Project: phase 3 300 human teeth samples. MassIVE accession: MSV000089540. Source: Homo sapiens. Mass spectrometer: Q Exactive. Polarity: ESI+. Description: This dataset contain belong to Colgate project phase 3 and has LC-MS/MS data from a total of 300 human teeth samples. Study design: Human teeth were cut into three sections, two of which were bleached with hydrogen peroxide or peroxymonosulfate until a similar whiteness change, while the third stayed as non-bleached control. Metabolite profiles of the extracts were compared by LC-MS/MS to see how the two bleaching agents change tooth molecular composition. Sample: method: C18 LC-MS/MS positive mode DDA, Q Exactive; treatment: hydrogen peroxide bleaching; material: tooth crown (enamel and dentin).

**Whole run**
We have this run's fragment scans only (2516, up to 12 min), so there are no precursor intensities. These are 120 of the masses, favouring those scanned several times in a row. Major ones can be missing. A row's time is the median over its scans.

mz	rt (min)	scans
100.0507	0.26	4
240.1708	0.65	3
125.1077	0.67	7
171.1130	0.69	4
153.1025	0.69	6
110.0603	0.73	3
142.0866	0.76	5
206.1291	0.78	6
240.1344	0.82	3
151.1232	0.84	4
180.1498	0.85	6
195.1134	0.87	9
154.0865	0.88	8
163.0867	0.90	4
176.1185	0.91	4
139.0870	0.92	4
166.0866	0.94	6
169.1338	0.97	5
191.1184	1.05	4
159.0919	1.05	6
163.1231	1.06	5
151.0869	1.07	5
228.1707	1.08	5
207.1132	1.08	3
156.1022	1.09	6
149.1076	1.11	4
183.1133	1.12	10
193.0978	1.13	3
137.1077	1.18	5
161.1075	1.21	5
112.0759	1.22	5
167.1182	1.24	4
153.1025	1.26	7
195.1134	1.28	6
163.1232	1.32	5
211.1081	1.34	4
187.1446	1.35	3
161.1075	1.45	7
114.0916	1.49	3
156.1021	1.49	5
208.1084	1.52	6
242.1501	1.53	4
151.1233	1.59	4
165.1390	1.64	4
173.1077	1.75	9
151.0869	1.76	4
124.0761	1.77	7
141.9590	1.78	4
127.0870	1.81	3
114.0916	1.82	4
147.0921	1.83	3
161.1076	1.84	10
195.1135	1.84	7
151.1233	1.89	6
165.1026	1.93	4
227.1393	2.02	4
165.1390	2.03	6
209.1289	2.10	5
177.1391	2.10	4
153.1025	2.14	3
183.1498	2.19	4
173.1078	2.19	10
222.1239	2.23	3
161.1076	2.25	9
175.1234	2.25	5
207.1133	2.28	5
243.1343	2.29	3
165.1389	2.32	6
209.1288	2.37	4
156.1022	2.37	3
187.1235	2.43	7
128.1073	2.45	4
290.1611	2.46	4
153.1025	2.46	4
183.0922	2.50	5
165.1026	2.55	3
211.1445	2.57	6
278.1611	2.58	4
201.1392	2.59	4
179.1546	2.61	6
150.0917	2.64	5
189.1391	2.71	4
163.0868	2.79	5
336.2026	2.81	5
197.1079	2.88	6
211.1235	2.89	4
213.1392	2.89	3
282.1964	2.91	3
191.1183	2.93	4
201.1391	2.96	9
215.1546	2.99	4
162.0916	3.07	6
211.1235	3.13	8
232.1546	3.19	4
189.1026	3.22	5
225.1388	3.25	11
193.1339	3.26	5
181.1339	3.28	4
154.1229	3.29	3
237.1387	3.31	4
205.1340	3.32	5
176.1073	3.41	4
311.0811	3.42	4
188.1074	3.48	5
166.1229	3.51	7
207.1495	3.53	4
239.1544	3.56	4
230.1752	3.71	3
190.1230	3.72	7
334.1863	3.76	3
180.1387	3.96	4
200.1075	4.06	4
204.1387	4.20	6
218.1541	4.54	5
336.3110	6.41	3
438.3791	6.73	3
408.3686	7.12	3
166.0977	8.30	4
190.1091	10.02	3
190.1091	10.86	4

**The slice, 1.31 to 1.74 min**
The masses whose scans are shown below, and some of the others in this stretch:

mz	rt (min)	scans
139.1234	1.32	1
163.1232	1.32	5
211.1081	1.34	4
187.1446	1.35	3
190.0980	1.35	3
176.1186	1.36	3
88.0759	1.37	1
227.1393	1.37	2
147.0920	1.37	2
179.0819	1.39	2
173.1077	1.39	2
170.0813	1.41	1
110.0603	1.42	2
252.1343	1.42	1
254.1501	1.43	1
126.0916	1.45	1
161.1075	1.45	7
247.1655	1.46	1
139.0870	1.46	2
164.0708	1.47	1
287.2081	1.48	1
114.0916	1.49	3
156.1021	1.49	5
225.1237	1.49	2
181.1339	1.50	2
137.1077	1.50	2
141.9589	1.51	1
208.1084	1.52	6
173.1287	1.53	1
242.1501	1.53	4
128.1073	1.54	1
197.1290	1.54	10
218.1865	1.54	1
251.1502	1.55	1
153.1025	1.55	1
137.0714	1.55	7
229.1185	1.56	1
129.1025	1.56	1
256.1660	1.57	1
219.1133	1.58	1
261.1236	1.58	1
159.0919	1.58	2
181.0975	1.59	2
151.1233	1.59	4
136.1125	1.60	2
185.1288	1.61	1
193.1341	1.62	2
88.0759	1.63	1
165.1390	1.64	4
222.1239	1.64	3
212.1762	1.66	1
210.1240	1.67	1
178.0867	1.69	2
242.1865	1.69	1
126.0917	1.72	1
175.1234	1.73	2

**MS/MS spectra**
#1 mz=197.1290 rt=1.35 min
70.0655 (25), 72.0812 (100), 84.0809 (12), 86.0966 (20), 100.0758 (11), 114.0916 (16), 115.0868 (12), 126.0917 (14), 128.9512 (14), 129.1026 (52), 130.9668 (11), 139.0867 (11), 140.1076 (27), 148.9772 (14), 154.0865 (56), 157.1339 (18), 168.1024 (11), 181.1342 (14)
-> Best ion formula, uncertain: C10H17N2O2+. Possibly formed in the source.

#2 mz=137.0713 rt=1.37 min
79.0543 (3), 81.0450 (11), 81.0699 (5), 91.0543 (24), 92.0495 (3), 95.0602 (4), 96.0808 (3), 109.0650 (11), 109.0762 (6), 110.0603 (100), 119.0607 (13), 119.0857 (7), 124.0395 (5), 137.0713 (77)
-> Composition C7H9N2O+; not identified further.

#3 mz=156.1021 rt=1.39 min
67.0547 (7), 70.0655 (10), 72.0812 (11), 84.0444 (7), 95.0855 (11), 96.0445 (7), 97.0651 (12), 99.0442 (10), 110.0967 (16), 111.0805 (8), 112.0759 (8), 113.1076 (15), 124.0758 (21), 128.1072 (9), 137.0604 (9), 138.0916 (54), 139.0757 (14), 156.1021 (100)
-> Composition C8H14NO2+; not identified further.

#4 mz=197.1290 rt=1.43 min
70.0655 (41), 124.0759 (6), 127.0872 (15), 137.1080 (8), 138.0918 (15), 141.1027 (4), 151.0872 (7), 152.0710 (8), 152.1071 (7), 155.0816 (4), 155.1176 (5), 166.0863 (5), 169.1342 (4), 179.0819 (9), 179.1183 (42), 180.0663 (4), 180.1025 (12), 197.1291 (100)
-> Composition C10H17N2O2+; not identified further.

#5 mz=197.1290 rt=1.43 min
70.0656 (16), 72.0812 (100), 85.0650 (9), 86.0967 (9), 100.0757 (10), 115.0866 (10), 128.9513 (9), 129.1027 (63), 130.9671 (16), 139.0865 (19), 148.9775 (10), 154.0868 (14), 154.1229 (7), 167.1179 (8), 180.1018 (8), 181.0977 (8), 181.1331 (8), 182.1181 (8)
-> Peaks explained: 139.0865 C7H11N2O+, 129.1027 C6H13N2O+, 72.0812 C4H10N+, 70.0656 C4H8N+. Best ion formula, uncertain: C10H17N2O2+.

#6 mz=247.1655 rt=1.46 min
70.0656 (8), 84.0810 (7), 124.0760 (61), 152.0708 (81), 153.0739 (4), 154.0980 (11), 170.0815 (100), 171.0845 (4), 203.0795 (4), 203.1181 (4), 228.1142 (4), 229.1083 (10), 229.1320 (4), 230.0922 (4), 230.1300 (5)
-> Fragments: 170.0815 C8H12NO3+, 152.0708 C8H10NO2+, 124.0760 C7H10NO+, 84.0810 C5H10N+, 70.0656 C4H8N+. Composition C11H23N2O4+; not identified further.

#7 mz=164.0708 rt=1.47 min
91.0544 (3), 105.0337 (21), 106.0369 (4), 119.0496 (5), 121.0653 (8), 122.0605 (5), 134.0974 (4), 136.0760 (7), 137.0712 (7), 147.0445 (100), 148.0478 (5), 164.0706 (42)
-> Assigned ions: 147.0445 C9H7O2+, 136.0760 C8H10NO+, 122.0605 C7H8NO+, 121.0653 C8H9O+, 119.0496 C8H7O+, 105.0337 C7H5O+. Composition C9H10NO2+; not identified further.

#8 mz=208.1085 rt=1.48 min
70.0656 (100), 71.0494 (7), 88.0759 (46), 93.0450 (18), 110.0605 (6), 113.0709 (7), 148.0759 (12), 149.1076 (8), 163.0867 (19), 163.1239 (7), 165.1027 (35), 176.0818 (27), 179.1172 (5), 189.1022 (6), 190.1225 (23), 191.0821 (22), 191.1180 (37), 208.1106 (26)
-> Neutral losses: NH3 to 191.0821, CH4O to 176.0818, HNCO to 165.1027, CH3NO to 163.0867. Best ion formula, uncertain: C10H14N3O2+.

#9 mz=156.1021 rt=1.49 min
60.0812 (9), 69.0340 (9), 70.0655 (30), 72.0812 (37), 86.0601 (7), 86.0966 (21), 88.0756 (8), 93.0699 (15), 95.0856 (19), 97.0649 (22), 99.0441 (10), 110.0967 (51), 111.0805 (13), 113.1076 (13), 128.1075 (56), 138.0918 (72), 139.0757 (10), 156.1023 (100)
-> Composition C8H14NO2+; not identified further.

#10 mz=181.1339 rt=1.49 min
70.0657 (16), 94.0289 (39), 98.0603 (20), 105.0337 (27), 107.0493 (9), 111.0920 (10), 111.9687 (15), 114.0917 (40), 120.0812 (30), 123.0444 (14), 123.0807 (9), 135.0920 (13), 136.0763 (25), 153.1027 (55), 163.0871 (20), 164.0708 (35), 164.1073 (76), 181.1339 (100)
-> C10H17N2O+; most likely C10H16N2O as [M+H]+. No structure assigned.

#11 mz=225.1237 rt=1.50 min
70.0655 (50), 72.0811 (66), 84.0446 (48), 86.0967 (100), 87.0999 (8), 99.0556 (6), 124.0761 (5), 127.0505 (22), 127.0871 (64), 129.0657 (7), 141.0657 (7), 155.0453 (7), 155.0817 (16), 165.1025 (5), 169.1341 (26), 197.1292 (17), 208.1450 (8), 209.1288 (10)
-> Peaks explained: 169.1341 C9H17N2O+, 127.0871 C6H11N2O+, 86.0967 C5H12N+, 84.0446 C4H6NO+, 72.0811 C4H10N+, 70.0655 C4H8N+. Composition C11H17N2O3+; not identified further.

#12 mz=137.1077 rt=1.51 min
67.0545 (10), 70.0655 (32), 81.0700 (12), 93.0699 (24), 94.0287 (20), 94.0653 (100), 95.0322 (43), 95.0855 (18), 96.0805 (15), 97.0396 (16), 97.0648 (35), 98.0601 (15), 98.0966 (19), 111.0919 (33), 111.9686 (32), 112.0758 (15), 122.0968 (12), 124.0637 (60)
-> Best ion formula, uncertain: C8H13N2+. This scan alone may not settle the call.
Candidates for C8H12N2 [M+H]+, with the chance of each: 2,3,5,6-Tetramethylpyrazine, Cc1nc(C)c(C)nc1C 0.22; something else 0.78

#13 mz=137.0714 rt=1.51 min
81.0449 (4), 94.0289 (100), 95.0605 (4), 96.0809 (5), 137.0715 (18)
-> Assigned ions: 95.0605 C5H7N2+, 94.0289 C5H4NO+. Composition C7H9N2O+; not identified further.

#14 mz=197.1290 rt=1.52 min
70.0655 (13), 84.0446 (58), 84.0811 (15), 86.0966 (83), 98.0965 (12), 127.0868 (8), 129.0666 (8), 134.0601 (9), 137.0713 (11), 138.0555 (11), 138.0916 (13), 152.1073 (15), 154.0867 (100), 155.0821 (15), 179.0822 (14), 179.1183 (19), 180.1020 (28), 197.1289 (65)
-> Composition C10H17N2O2+; not identified further.

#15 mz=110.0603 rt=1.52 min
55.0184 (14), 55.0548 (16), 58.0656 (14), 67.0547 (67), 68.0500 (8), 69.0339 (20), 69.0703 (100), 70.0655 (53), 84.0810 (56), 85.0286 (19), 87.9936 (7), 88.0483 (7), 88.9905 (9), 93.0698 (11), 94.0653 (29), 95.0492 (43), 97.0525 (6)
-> Neutral losses: HNCO to 67.0547. Composition C6H8NO+; not identified further.

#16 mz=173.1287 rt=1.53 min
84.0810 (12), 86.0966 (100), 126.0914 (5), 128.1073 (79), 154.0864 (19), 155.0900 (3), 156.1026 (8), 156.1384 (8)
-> Fragment formulas: 156.1026 C8H14NO2+, 128.1073 C7H14NO+, 126.0914 C7H12NO+, 86.0966 C5H12N+, 84.0810 C5H10N+. Composition C8H17N2O2+; not identified further. Class: Carboxylic acids and derivatives.
Candidates for C8H16N2O2 [M+H]+, with the chance of each: N-(5-formamidopentyl)acetamide, CC(=O)NCCCCCNC=O (in silico) 0.11; 2-acetamido-4-methylpentanamide, CC(=O)NC(CC(C)C)C(N)=O 0.04; something else 0.85

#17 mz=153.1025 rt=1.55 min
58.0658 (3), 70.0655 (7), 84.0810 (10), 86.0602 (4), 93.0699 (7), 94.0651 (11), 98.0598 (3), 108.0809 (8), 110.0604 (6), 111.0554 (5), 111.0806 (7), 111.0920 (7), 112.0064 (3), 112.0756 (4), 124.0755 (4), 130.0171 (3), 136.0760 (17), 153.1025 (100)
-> Peaks explained: 136.0760 C8H10NO+, 94.0651 C6H8N+, 84.0810 C5H10N+. Composition C8H13N2O+; not identified further.

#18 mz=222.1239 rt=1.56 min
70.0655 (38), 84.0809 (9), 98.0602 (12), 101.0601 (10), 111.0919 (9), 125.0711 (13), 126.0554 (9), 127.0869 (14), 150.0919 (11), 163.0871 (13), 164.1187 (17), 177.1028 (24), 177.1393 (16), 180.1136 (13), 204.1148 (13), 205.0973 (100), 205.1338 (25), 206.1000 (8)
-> Fragments: 205.0973 C11H13N2O2+, 70.0655 C4H8N+. C11H16N3O2+; most likely C11H15N3O2 as [M+H]+. No structure assigned.

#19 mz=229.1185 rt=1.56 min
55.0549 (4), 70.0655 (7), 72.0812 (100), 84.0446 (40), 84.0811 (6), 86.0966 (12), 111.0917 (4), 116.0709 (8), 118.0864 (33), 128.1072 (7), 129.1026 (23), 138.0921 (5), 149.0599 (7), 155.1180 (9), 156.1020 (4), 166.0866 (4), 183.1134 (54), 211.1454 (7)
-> Fragment formulas: 183.1134 C9H15N2O2+, 84.0446 C4H6NO+, 72.0812 C4H10N+. Composition C10H17N2O4+; not identified further. Class: Carboxylic acids and derivatives.
Candidates for C10H16N2O4 [M+H]+, with the chance of each: Pyroglutamylvaline, CC(C)C(NC(=O)C1CCC(=O)N1)C(=O)O 0.29; 3-(3,6-dioxo-5-propan-2-ylpiperazin-2-yl)propanoic acid, CC(C)C1NC(=O)C(CCC(=O)O)NC1=O 0.07; something else 0.64

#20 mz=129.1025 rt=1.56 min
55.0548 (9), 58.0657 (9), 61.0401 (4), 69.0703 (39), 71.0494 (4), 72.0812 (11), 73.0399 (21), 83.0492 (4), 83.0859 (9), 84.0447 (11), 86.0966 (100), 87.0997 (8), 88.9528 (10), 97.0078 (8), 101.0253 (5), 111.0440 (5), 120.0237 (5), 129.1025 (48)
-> Fragment formulas: 86.0966 C5H12N+, 69.0703 C5H9+. Composition C6H13N2O+; not identified further.

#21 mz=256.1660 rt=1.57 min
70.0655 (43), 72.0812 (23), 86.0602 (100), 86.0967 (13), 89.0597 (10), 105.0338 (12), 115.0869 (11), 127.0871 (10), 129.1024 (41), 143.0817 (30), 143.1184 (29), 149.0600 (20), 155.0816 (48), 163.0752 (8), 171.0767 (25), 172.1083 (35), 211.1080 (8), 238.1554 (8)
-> Fragment formulas: 155.0816 C7H11N2O2+, 86.0602 C4H8NO+, 70.0655 C4H8N+. C12H22N3O3+; most likely C12H21N3O3 as [M+H]+. No structure assigned.

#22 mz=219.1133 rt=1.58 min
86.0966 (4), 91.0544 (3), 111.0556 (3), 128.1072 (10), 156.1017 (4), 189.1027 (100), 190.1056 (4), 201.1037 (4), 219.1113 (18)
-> C12H15N2O2+; most likely C12H14N2O2 as [M+H]+. No structure assigned.

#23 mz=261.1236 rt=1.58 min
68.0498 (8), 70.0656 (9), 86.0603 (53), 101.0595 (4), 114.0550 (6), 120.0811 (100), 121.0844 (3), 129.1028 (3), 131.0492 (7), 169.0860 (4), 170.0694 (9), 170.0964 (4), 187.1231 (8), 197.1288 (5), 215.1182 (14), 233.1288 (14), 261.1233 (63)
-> Fragments: 120.0811 C8H10N+, 86.0603 C4H8NO+. C14H16N2O3, [M+H]+: cyclo(-L-Phe-D-6-Hyp) or an isomer (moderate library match). O=C1C(Cc2ccccc2)NC(=O)C2(O)CCCN12 The isomer cyclo(Phe-4-Hyp) (O=C1NC(Cc2ccccc2)C(=O)N2CC(O)CC12) fits about as well. Belongs to Organic acids and derivatives > Carboxylic acids and derivatives.

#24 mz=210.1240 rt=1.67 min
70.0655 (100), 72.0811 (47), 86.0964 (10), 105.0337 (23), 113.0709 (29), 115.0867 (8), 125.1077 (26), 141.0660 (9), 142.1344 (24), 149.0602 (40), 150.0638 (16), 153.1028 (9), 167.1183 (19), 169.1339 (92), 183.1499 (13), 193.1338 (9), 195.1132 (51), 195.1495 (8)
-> Neutral losses: HNCO to 167.1183. C10H16N3O2+; most likely C10H15N3O2 as [M+H]+. No structure assigned.

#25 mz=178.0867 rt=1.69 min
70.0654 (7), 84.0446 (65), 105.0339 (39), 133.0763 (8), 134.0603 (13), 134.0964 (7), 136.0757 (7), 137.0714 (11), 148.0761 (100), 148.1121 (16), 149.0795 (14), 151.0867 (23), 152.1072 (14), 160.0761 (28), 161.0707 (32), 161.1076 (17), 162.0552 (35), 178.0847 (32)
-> Assigned product ions: 162.0552 C9H8NO2+, 148.0761 C9H10NO+, 105.0339 C7H5O+, 84.0446 C4H6NO+. Composition C10H12NO2+; not identified further.

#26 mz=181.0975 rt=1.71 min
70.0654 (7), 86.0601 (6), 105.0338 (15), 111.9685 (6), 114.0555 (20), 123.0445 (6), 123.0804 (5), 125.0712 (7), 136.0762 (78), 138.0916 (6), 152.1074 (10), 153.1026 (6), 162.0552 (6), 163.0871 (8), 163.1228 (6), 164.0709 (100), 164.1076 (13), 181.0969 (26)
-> Composition C9H13N2O2+; not identified further.

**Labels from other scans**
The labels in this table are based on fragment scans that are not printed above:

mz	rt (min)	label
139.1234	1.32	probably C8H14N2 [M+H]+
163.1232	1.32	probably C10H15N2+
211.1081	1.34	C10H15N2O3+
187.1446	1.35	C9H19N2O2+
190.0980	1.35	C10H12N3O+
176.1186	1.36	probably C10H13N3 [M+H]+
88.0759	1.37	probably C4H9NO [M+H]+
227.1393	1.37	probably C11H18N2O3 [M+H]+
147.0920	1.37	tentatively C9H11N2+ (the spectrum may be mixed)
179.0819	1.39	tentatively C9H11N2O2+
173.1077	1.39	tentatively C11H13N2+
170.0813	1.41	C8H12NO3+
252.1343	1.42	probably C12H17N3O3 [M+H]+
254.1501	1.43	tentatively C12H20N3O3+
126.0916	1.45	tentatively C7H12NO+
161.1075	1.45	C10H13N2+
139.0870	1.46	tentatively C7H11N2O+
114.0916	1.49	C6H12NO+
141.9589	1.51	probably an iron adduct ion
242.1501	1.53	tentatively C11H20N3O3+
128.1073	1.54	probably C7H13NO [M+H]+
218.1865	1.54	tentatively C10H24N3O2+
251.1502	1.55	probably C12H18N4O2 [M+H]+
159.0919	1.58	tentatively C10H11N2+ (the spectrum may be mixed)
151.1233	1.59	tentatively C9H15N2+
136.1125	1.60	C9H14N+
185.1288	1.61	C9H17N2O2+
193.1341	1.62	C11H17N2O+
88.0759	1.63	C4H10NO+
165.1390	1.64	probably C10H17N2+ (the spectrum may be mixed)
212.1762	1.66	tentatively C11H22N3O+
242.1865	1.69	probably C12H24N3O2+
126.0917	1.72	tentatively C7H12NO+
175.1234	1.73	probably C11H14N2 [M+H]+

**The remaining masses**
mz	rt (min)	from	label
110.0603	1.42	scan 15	probably C6H8NO+
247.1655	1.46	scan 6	C11H23N2O4+
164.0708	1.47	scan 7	C9H10NO2+
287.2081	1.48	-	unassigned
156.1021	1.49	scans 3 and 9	C8H14NO2+
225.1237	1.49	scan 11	C11H17N2O3+
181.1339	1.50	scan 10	probably C10H16N2O [M+H]+
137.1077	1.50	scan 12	tentatively C8H13N2+
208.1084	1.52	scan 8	tentatively C10H14N3O2+
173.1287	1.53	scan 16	C8H17N2O2+
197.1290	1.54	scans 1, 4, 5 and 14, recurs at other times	tentatively C10H17N2O2+ (perhaps background, or a peak's tail)
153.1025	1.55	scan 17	C8H13N2O+
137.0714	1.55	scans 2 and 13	C7H9N2O+
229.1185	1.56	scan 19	C10H17N2O4+
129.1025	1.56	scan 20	C6H13N2O+
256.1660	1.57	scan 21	probably C12H21N3O3 [M+H]+
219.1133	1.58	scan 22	probably C12H14N2O2 [M+H]+
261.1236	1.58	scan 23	tentatively cyclo(-L-Phe-D-6-Hyp) or an isomer, C14H16N2O3 [M+H]+
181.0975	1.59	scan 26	C9H13N2O2+
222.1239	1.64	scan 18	probably C11H15N3O2 [M+H]+
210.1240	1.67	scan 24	probably C10H15N3O2 [M+H]+
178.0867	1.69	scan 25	C10H12NO2+